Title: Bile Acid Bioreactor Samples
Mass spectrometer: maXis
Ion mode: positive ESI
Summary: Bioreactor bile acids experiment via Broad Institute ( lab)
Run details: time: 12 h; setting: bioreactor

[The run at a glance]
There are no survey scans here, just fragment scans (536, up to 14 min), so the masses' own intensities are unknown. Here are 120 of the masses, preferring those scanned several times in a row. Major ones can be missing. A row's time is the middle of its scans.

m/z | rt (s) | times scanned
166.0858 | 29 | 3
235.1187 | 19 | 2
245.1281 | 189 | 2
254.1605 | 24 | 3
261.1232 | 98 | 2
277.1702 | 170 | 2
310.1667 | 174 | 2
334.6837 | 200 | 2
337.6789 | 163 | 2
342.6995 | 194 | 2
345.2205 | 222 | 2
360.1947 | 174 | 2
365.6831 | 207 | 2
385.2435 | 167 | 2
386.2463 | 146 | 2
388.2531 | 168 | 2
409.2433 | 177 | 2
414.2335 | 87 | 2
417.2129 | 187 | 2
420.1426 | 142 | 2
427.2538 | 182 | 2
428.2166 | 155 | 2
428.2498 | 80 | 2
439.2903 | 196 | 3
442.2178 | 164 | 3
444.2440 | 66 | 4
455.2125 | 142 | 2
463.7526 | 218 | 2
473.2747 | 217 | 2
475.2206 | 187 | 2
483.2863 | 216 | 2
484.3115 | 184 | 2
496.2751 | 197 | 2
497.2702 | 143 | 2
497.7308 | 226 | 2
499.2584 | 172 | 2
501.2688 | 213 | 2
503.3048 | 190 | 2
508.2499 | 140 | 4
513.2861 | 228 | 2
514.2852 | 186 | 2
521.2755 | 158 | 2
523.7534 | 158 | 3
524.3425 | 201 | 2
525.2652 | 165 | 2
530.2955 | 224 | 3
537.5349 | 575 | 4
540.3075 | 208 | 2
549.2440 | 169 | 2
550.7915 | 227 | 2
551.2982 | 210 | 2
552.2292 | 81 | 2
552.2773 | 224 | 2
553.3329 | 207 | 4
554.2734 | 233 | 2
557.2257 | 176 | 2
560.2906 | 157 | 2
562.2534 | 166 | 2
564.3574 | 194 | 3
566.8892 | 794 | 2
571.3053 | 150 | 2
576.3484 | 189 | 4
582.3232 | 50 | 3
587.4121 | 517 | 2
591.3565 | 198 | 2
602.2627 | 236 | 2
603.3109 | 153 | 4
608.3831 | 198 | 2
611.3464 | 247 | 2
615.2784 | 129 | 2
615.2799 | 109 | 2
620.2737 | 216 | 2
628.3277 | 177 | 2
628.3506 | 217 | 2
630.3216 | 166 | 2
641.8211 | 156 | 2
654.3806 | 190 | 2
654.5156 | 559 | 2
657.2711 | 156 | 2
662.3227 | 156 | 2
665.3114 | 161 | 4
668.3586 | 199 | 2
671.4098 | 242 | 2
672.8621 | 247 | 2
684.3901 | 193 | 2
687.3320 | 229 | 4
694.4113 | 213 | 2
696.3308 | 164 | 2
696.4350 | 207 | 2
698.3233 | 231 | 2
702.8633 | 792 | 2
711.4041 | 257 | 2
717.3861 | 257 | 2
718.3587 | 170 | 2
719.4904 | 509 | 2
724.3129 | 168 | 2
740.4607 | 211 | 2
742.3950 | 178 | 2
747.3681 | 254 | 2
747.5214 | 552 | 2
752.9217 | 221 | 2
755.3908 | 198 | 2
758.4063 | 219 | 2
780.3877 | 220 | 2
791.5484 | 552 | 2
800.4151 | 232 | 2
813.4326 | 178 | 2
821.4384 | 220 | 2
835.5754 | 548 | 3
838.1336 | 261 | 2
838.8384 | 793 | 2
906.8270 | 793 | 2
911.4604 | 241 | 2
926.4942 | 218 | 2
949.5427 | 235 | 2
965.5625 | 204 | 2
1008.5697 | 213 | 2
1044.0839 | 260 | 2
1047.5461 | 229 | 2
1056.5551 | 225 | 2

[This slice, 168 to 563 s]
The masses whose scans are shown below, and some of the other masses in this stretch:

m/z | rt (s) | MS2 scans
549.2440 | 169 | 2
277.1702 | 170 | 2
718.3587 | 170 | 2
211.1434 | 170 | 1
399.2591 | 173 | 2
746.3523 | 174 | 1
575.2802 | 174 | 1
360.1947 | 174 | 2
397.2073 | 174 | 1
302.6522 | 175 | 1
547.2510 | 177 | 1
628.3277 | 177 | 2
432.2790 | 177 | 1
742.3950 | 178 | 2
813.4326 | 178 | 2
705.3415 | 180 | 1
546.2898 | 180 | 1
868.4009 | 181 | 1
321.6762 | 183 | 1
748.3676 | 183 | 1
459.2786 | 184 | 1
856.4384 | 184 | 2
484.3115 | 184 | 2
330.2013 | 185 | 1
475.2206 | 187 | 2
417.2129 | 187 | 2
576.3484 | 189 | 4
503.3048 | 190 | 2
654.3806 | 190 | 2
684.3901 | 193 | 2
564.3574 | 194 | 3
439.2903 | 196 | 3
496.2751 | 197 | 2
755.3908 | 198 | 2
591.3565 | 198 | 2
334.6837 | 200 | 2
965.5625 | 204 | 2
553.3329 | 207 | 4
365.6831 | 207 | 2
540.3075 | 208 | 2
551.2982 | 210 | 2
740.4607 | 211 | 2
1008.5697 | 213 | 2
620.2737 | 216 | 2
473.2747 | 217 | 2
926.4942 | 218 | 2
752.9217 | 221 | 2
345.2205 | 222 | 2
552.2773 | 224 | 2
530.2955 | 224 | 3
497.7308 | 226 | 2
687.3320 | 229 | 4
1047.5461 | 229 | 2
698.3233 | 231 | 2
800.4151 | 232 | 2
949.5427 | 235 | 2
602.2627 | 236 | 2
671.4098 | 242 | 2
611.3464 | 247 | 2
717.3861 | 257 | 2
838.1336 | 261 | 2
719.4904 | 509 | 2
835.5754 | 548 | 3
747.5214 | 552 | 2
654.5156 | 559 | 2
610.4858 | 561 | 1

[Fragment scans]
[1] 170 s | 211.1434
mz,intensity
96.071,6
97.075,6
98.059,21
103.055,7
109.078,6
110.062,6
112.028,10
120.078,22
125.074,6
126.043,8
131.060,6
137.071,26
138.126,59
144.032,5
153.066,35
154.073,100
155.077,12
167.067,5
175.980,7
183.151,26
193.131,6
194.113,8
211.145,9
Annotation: Composition C11H19N2O2+; not identified further. (p = 1.00). Likely class: Carboxylic acids and derivatives.
Annotated peaks:
- m/z 211.145 precursor
- m/z 183.151 C10H19N2O+
- m/z 153.066 C7H9N2O2+
- m/z 138.126 C9H16N+
- m/z 137.071 C7H9N2O+
- m/z 131.060 C8H7N2+
- m/z 110.062 C6H8NO+
- m/z 103.055 C8H7+
- m/z 98.059 C5H8NO+
- m/z 97.075 C5H9N2+

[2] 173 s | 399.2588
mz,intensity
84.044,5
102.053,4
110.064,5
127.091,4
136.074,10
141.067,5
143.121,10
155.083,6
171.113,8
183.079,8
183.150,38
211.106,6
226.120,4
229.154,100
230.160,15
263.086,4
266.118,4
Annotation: Likely formula C19H34N4O5 ([M+H]+, ion C19H35N4O5+). (p = 0.83).
Annotated peaks:
- m/z 229.154 C11H21N2O3+
- m/z 226.120 C10H16N3O3+
- m/z 211.106 C10H15N2O3+
- m/z 183.150 C10H19N2O+
- m/z 183.079 C13H11O+
- m/z 171.113 C8H15N2O2+
- m/z 155.083 C7H11N2O2+
- m/z 141.067 C6H9N2O2+
- m/z 84.044 C4H6NO+
Candidates for C19H34N4O5 [M+H]+, with the chance of each:
- CCC(C)C(NC(=O)C1CCCN1C(=O)C(NC(=O)C(C)N)C(C)C)C(=O)O (0.19)
- not listed (0.81)

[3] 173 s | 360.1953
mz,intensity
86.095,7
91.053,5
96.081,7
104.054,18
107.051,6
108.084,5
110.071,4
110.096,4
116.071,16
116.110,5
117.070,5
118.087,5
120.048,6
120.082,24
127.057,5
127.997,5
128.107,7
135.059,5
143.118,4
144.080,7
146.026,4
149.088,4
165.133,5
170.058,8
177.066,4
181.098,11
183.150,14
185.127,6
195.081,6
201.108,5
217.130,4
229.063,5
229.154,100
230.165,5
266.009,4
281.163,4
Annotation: Tentative composition C16H30N3O4S+. (p = 0.65).
Annotated peaks:
- m/z 230.165 C14H20N3+
- m/z 229.154 C11H21N2O3+
- m/z 229.063 C9H13N2O3S+
- m/z 185.127 C9H17N2O2+
- m/z 183.150 C10H19N2O+
- m/z 181.098 C9H13N2O2+
- m/z 177.066 C9H9N2O2+
- m/z 146.026 C5H8NO2S+
- m/z 144.080 C10H10N+
- m/z 143.118 C7H15N2O+
- m/z 135.059 C4H11N2OS+
- m/z 128.107 C7H14NO+
- m/z 127.997 C4H2NO4+
- m/z 127.057 C7H11S+
- m/z 120.082 C8H10N+
- m/z 120.048 C4H10NOS+
- m/z 118.087 C5H12NO2+
- m/z 117.070 C9H9+
- m/z 116.071 C5H10NO2+
- m/z 110.096 C7H12N+
- m/z 110.071 C5H8N3+
- m/z 107.051 C4H11OS+
- m/z 104.054 C4H10NS+
- m/z 96.081 C6H10N+
- m/z 91.053 C7H7+
- m/z 86.095 C5H12N+
Candidates for C16H29N3O4S [M+H]+, with the chance of each:
- Met-Pro-Ile, CCC(C)C(NC(=O)C1CCCN1C(=O)C(N)CCSC)C(=O)O (0.33)
- CSCCC(N)C(=O)N1CCC(C(=O)NC(C(=O)O)C(C)C)CC1 (0.12)
- Met-Pro-Leu, CSCCC(N)C(=O)N1CCCC1C(=O)NC(CC(C)C)C(=O)O (0.07)
- Met-Ile-Pro, CCC(C)C(NC(=O)C(N)CCSC)C(=O)N1CCCC1C(=O)O (0.03)
- not listed (0.45)

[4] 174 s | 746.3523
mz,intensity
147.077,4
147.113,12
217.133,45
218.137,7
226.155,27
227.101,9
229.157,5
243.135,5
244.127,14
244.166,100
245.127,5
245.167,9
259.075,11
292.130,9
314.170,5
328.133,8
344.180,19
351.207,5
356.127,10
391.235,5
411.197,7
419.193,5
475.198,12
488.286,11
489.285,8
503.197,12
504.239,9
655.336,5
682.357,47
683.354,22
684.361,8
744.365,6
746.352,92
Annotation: Likely formula C35H51N7O9S ([M+H]+, ion C35H52N7O9S+). (p = 0.86). Likely class: Polypeptides.
Annotated peaks:
- m/z 746.352 precursor
- m/z 244.166 C11H22N3O3+
- m/z 226.155 C11H20N3O2+
- m/z 217.133 C13H17N2O+
- m/z 147.113 C6H15N2O2+
- m/z 147.077 C5H11N2O3+
Candidates for C35H51N7O9S [M+H]+, with the chance of each:
- CS(=O)CCC(NC(=O)C1CCC(=O)N1)C(=O)N1CCCC1C(=O)NC(Cc1ccccc1)C(=O)N1CCCC1C(=O)NC(CCCCN)C(=O)O (in silico) (0.18)
- not listed (0.82)

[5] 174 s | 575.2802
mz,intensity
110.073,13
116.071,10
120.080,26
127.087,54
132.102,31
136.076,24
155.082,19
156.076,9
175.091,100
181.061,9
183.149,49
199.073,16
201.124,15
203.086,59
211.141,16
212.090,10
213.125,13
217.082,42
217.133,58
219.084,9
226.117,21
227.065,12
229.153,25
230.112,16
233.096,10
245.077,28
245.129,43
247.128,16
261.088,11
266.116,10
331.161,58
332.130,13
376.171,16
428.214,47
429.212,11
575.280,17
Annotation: Likely formula C27H38N6O8 ([M+H]+, ion C27H39N6O8+). (p = 0.86).
Annotated peaks:
- m/z 575.280 precursor
- m/z 376.171 C15H26N3O8+
- m/z 332.130 C14H22NO8+
- m/z 245.129 C14H17N2O2+
- m/z 233.096 C17H13O+
- m/z 229.153 C11H21N2O3+
- m/z 217.133 C13H17N2O+
- m/z 211.141 C6H19N4O4+
- m/z 203.086 C16H11+
- m/z 201.124 C9H17N2O3+
- m/z 183.149 C10H19N2O+
- m/z 181.061 C8H9N2O3+
- m/z 156.076 C6H10N3O2+
- m/z 155.082 C7H11N2O2+
- m/z 136.076 C8H10NO+
- m/z 132.102 C6H14NO2+
- m/z 127.087 C6H11N2O+
- m/z 120.080 C8H10N+
- m/z 116.071 C5H10NO2+
Candidates for C27H38N6O8 [M+H]+, with the chance of each:
- CC(NC(=O)CNC(=O)C1CCCN1C(=O)C1CCCN1C(=O)C(N)Cc1ccccc1)C(=O)NC(CO)C(=O)O (in silico) (0.14)
- NC(=O)CCC(NC(=O)C1CCCN1C(=O)C1CCCN1C(=O)C(N)Cc1ccccc1)C(=O)NC(CO)C(=O)O (0.07)
- not listed (0.79)

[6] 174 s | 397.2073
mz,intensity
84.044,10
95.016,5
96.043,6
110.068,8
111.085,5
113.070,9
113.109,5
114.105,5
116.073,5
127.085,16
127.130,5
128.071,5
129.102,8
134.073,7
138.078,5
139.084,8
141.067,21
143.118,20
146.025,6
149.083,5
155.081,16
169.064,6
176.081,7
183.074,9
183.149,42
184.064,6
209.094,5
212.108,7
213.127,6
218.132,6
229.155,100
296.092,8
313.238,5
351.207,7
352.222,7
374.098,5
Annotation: Likely formula C18H28N4O6 ([M+H]+, ion C18H29N4O6+). (p = 0.90). Likely class: Polypeptides. A better scan would help confirm this.
Annotated peaks:
- m/z 229.155 C11H21N2O3+
- m/z 213.127 C15H17O+
- m/z 212.108 C14H14NO+
- m/z 183.149 C10H19N2O+
- m/z 176.081 C9H10N3O+
- m/z 169.064 C12H9O+
- m/z 155.081 C7H11N2O2+
- m/z 143.118 C7H15N2O+
- m/z 141.067 C6H9N2O2+
- m/z 129.102 C6H13N2O+
- m/z 128.071 C6H10NO2+
- m/z 127.085 C6H11N2O+
- m/z 113.109 C6H13N2+
- m/z 113.070 C5H9N2O+
- m/z 96.043 C5H6NO+
- m/z 84.044 C4H6NO+
Candidates for C18H28N4O6 [M+H]+, with the chance of each:
- CCC(C)C(NC(=O)C1CCCN1C(=O)CNC(=O)C1CCC(=O)N1)C(=O)O (in silico) (0.11)
- CC(C)CC(NC(=O)C1CCCN1C(=O)CNC(=O)C1CCC(=O)N1)C(=O)O (in silico) (0.06)
- not listed (0.83)

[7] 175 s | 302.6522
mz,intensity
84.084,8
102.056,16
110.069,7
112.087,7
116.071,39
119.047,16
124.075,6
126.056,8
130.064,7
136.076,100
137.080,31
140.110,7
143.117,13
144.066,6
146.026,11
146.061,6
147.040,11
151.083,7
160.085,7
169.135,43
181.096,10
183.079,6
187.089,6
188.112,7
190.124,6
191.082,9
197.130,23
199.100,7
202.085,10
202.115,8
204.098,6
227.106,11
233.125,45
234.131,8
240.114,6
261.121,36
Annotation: Small ions: 102.056 C4H8NO2+.

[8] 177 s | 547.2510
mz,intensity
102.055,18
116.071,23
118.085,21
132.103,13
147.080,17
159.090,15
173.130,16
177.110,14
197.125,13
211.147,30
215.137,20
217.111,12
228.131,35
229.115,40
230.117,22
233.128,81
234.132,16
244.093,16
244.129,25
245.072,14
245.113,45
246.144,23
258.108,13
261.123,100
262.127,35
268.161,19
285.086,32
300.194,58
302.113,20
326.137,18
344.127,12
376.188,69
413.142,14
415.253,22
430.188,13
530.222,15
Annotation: Mass differences fit NH3 to 530.222. Small ions: 118.085 C5H12NO2+, 116.071 C5H10NO2+, 102.055 C4H8NO2+.

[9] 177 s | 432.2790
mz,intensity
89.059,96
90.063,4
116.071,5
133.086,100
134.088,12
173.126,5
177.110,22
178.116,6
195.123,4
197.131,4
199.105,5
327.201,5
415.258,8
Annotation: Composition C18H42NO10+; not identified further. (p = 1.00). Likely class: Organooxygen compounds.
Annotated peaks:
- m/z 415.258 C18H39O10+
- m/z 327.201 C14H31O8+
- m/z 197.131 C15H17+
- m/z 195.123 C8H19O5+
- m/z 177.110 C8H17O4+
- m/z 133.086 C6H13O3+
- m/z 89.059 C4H9O2+

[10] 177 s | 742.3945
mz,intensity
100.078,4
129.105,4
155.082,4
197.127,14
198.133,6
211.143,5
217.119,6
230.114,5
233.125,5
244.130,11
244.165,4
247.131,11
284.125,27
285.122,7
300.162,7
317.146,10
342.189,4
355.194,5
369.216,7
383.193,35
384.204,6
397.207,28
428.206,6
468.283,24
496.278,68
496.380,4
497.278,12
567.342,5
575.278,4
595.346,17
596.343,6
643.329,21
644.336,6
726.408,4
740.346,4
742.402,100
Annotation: Tentatively CCC(C)C(NC(=O)C(CCC(=O)O)NC(=O)CNC(=O)C1CCCN1C(=O)C(N)C(C)C)C(=O)NC(C(=O)NC(CCC(=O)O)C(=O)O)C(C)C or a related isomer (C33H55N7O12, [M+H]+). (p = 0.58).
Annotated peaks:
- m/z 742.402 precursor
- m/z 643.329 C28H47N6O11+
- m/z 244.165 C11H22N3O3+
- m/z 233.125 C8H17N4O4+
- m/z 211.143 C11H19N2O2+
- m/z 197.127 C10H17N2O2+
- m/z 155.082 C7H11N2O2+

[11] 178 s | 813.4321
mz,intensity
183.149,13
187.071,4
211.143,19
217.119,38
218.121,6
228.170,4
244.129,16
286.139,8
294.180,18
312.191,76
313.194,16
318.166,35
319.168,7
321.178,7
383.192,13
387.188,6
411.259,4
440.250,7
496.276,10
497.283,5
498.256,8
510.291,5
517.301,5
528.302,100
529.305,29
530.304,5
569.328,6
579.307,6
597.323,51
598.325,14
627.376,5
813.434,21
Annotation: Likely formula C36H60N8O13 ([M+H]+, ion C36H61N8O13+). (p = 0.81).
Annotated peaks:
- m/z 813.434 precursor
- m/z 228.170 C11H22N3O2+
- m/z 183.149 C10H19N2O+

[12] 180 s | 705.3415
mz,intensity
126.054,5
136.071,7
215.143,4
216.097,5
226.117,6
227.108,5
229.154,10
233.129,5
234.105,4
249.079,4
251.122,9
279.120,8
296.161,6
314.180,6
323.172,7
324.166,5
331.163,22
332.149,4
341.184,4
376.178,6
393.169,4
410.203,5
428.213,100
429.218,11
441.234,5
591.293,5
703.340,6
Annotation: Not annotated.

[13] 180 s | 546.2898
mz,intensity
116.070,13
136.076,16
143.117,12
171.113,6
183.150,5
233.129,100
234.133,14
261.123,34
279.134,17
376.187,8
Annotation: Tentatively CC(N)C(=O)NC(C(=O)N1CCCC1C(=O)NC(Cc1ccc(O)cc1)C(=O)N1CCCC1C(=O)O)C(C)C or a related isomer (C27H39N5O7, [M+H]+). (p = 0.63). Likely class: Polypeptides.
Annotated peaks:
- m/z 279.134 C14H19N2O4+
- m/z 261.123 C14H17N2O3+
- m/z 233.129 C13H17N2O2+
- m/z 183.150 C10H19N2O+
- m/z 171.113 C8H15N2O2+
- m/z 143.117 C7H15N2O+
- m/z 136.076 C8H10NO+
- m/z 116.070 C5H10NO2+

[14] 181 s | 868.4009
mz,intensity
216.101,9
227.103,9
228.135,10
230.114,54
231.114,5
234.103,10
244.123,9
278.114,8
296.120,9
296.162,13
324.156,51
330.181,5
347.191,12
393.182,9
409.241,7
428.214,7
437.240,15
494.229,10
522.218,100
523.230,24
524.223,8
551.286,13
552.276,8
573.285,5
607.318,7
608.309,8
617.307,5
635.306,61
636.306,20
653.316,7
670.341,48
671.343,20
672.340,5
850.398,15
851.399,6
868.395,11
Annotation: Tentative composition C37H58N9O15+. A better scan would help confirm this. (p = 0.77).
Annotated peaks:
- m/z 868.395 precursor
- m/z 850.398 C37H56N9O14+
- m/z 244.123 C5H18N5O6+

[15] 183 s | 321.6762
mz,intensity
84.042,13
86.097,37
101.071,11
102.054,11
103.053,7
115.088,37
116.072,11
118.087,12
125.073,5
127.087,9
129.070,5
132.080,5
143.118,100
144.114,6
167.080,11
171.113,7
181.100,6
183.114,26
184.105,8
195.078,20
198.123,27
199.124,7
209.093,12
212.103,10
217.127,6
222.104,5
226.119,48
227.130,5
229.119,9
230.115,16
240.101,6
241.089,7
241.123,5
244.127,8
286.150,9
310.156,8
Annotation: Small ions: 118.087 C5H12NO2+, 116.072 C5H10NO2+, 115.088 C5H11N2O+, 102.054 C4H8NO2+, 101.071 C4H9N2O+, 86.097 C5H12N+. Possible markers: 86.097 (leucine or isoleucine immonium).

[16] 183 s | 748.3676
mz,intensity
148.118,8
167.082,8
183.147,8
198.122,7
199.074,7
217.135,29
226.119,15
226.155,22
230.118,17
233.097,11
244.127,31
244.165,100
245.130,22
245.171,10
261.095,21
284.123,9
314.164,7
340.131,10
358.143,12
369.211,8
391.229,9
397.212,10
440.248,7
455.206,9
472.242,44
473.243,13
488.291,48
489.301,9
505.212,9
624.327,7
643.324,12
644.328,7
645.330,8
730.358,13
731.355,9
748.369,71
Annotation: [M+H]+ of C35H53N7O9S; probably CSCCC(NC(=O)C(N)CCC(=O)O)C(=O)N1CCCC1C(=O)NC(Cc1ccccc1)C(=O)N1CCCC1C(=O)NC(CCCCN)C(=O)O or a near isomer. (p = 0.73). Likely class: Polypeptides.
Annotated peaks:
- m/z 748.369 precursor
- m/z 730.358 C35H52N7O8S+
- m/z 244.165 C11H22N3O3+
- m/z 226.155 C11H20N3O2+
- m/z 226.119 C10H16N3O3+
- m/z 167.082 C8H11N2O2+

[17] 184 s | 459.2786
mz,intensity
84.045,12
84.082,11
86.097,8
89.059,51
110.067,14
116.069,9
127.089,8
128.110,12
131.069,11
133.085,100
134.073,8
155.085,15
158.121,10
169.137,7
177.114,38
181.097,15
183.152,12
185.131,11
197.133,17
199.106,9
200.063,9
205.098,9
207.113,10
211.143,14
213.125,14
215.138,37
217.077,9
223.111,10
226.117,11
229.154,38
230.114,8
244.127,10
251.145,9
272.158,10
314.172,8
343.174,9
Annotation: Small ions: 116.069 C5H10NO2+, 89.059 C4H9O2+, 86.097 C5H12N+, 84.082 C5H10N+. Possible markers: 89.059 (polyethylene glycol unit).

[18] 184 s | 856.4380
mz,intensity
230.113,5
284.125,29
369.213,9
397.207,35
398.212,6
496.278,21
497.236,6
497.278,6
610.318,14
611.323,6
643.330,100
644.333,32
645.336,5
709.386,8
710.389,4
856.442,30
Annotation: Likely formula C37H61N9O14 ([M+H]+, ion C37H62N9O14+). (p = 0.85). Likely class: Carboxylic acids and derivatives.
Candidates for C37H61N9O14 [M+H]+, with the chance of each:
- CCC(C)C(NC(=O)C(CCC(=O)O)NC(=O)CNC(=O)C1CCCN1C(=O)C(NC(=O)C(N)CC(N)=O)C(C)C)C(=O)NC(C(=O)NC(CCC(=O)O)C(=O)O)C(C)C (in silico) (0.07)
- CC(C)CC(NC(=O)C(CCC(=O)O)NC(=O)CNC(=O)C1CCCN1C(=O)C(NC(=O)C(N)CC(N)=O)C(C)C)C(=O)NC(C(=O)NC(CCC(=O)O)C(=O)O)C(C)C (in silico) (0.04)
- not listed (0.89)

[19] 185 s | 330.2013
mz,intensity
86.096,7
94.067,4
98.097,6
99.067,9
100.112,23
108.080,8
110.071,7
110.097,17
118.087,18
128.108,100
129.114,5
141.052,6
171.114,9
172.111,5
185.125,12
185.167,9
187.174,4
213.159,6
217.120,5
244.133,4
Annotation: Small ions: 118.087 C5H12NO2+, 110.097 C7H12N+, 100.112 C6H14N+, 98.097 C6H12N+, 86.096 C5H12N+. Formula candidates: C15H28N3O5+ 0.17.

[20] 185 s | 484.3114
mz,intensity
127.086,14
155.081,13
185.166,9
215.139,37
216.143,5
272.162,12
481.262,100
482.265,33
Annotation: Likely formula C23H41N5O6 ([M+H]+, ion C23H42N5O6+). Much of the strong signal is not assigned to this ion.

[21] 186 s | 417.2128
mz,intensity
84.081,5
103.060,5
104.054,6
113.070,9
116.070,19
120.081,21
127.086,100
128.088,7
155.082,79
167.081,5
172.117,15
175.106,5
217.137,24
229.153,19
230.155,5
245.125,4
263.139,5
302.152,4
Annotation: Likely formula C21H28N4O5 ([M+H]+, ion C21H29N4O5+). (p = 0.93). Likely class: Polypeptides. A better scan would help confirm this.
Annotated peaks:
- m/z 263.139 C14H19N2O3+
- m/z 245.125 C9H17N4O4+
- m/z 229.153 C11H21N2O3+
- m/z 175.106 C7H15N2O3+
- m/z 167.081 C8H11N2O2+
- m/z 155.082 C7H11N2O2+
- m/z 127.086 C6H11N2O+
- m/z 120.081 C8H10N+
- m/z 116.070 C5H10NO2+
- m/z 113.070 C5H9N2O+
- m/z 84.081 C5H10N+
Candidates for C21H28N4O5 [M+H]+, with the chance of each:
- NCC(=O)N1CCCC1C(=O)NC(Cc1ccccc1)C(=O)N1CCCC1C(=O)O (in silico) (0.16)
- not listed (0.84)

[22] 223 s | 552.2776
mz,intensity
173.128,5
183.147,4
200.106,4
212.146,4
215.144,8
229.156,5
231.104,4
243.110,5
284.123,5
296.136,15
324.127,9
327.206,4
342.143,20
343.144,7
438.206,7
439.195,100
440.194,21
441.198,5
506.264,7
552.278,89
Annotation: Likely formula C27H39N5O6 ([M+Na]+, ion C27H39N5NaO6+). (p = 0.94). Likely class: Polypeptides.
Annotated peaks:
- m/z 552.278 precursor
- m/z 438.206 C24H28N3O5+
- m/z 215.144 C15H19O+
Candidates for C27H39N5O6 [M+Na]+, with the chance of each:
- CCC(C)C(NC(=O)C1CCCN1C(=O)C(Cc1ccccc1)NC(=O)C1CCCN1C(=O)CN)C(=O)O (0.48)
- CC(C)CC(NC(=O)C1CCCN1C(=O)C(Cc1ccccc1)NC(=O)C1CCCN1C(=O)CN)C(=O)O (0.11)
- not listed (0.41)

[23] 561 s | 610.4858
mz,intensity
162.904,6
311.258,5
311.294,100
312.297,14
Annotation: Composition C32H68NO9+; not identified further. Another ion of the same compound would help confirm this. (p = 0.94).
Annotated peaks:
- m/z 311.294 C20H39O2+
- m/z 311.258 C19H35O3+

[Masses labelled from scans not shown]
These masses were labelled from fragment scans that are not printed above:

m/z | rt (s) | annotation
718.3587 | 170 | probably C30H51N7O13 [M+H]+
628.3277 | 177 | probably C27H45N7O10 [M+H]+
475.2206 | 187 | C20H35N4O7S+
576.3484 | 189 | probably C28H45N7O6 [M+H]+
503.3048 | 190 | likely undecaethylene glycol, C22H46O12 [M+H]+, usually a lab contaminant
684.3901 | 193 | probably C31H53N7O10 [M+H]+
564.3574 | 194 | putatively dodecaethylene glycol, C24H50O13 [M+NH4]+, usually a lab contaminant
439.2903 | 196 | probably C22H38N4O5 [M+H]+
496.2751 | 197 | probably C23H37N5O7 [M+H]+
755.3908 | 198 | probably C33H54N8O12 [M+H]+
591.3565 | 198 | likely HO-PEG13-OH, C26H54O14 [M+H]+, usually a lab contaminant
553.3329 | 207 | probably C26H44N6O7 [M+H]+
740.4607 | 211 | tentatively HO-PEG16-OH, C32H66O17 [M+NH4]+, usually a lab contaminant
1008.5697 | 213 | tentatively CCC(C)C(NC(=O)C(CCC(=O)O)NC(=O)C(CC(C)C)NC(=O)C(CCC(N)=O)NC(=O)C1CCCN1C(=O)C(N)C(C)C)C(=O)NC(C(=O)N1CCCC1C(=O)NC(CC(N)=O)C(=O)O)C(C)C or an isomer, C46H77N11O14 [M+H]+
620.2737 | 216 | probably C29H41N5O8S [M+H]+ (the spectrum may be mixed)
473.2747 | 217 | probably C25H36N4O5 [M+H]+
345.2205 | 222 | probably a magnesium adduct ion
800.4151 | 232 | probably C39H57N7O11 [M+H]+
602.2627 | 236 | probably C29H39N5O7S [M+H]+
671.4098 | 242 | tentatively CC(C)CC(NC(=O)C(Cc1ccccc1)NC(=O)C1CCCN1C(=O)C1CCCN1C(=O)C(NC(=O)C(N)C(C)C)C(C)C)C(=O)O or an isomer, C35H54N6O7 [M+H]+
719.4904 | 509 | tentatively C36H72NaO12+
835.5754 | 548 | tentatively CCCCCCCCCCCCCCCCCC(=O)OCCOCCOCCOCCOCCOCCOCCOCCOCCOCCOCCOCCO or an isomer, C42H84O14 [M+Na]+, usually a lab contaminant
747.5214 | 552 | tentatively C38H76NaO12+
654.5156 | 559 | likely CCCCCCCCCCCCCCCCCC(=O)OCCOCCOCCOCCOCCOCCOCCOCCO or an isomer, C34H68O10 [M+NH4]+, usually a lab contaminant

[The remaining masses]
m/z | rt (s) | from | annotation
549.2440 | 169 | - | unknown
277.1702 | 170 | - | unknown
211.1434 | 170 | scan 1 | C11H19N2O2+
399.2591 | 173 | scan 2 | probably C19H34N4O5 [M+H]+
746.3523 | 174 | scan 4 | probably C35H51N7O9S [M+H]+
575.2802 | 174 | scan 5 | probably C27H38N6O8 [M+H]+
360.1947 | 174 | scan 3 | tentatively C16H30N3O4S+
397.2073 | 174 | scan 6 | probably C18H28N4O6 [M+H]+
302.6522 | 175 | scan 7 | unknown
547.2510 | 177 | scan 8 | unknown
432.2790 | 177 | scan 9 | C18H42NO10+
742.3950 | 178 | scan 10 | tentatively CCC(C)C(NC(=O)C(CCC(=O)O)NC(=O)CNC(=O)C1CCCN1C(=O)C(N)C(C)C)C(=O)NC(C(=O)NC(CCC(=O)O)C(=O)O)C(C)C or an isomer, C33H55N7O12 [M+H]+
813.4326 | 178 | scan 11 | probably C36H60N8O13 [M+H]+
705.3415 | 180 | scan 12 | unknown
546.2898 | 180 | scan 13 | tentatively CC(N)C(=O)NC(C(=O)N1CCCC1C(=O)NC(Cc1ccc(O)cc1)C(=O)N1CCCC1C(=O)O)C(C)C or an isomer, C27H39N5O7 [M+H]+
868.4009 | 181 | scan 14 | tentatively C37H58N9O15+
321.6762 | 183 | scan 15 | unknown
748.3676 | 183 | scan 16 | likely CSCCC(NC(=O)C(N)CCC(=O)O)C(=O)N1CCCC1C(=O)NC(Cc1ccccc1)C(=O)N1CCCC1C(=O)NC(CCCCN)C(=O)O or an isomer, C35H53N7O9S [M+H]+
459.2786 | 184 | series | probably a PEG-type polymer or detergent, in a series with steps of C2H4O
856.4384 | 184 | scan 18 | probably C37H61N9O14 [M+H]+
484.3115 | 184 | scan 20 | probably C23H41N5O6 [M+H]+ (the spectrum may be mixed)
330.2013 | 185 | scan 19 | unknown
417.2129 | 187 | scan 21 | probably C21H28N4O5 [M+H]+
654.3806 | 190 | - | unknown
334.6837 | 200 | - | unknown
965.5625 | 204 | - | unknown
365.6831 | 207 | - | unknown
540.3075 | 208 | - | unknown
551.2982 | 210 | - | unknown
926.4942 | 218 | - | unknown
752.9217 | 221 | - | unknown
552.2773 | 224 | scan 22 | probably C27H39N5O6 [M+Na]+
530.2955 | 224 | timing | probably [M+H]+ of the molecule that gives 552.2773 (C27H39N5O6)
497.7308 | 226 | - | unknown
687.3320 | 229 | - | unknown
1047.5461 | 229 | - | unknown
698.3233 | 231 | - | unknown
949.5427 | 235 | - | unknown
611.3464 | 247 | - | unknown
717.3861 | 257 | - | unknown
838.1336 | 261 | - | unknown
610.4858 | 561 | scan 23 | probably C32H68NO9+

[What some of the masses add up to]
- At 224 s, 2 masses probably come from one molecule, C27H39N5O6: 552.2773 [M+Na]+ and 530.2955 [M+H]+.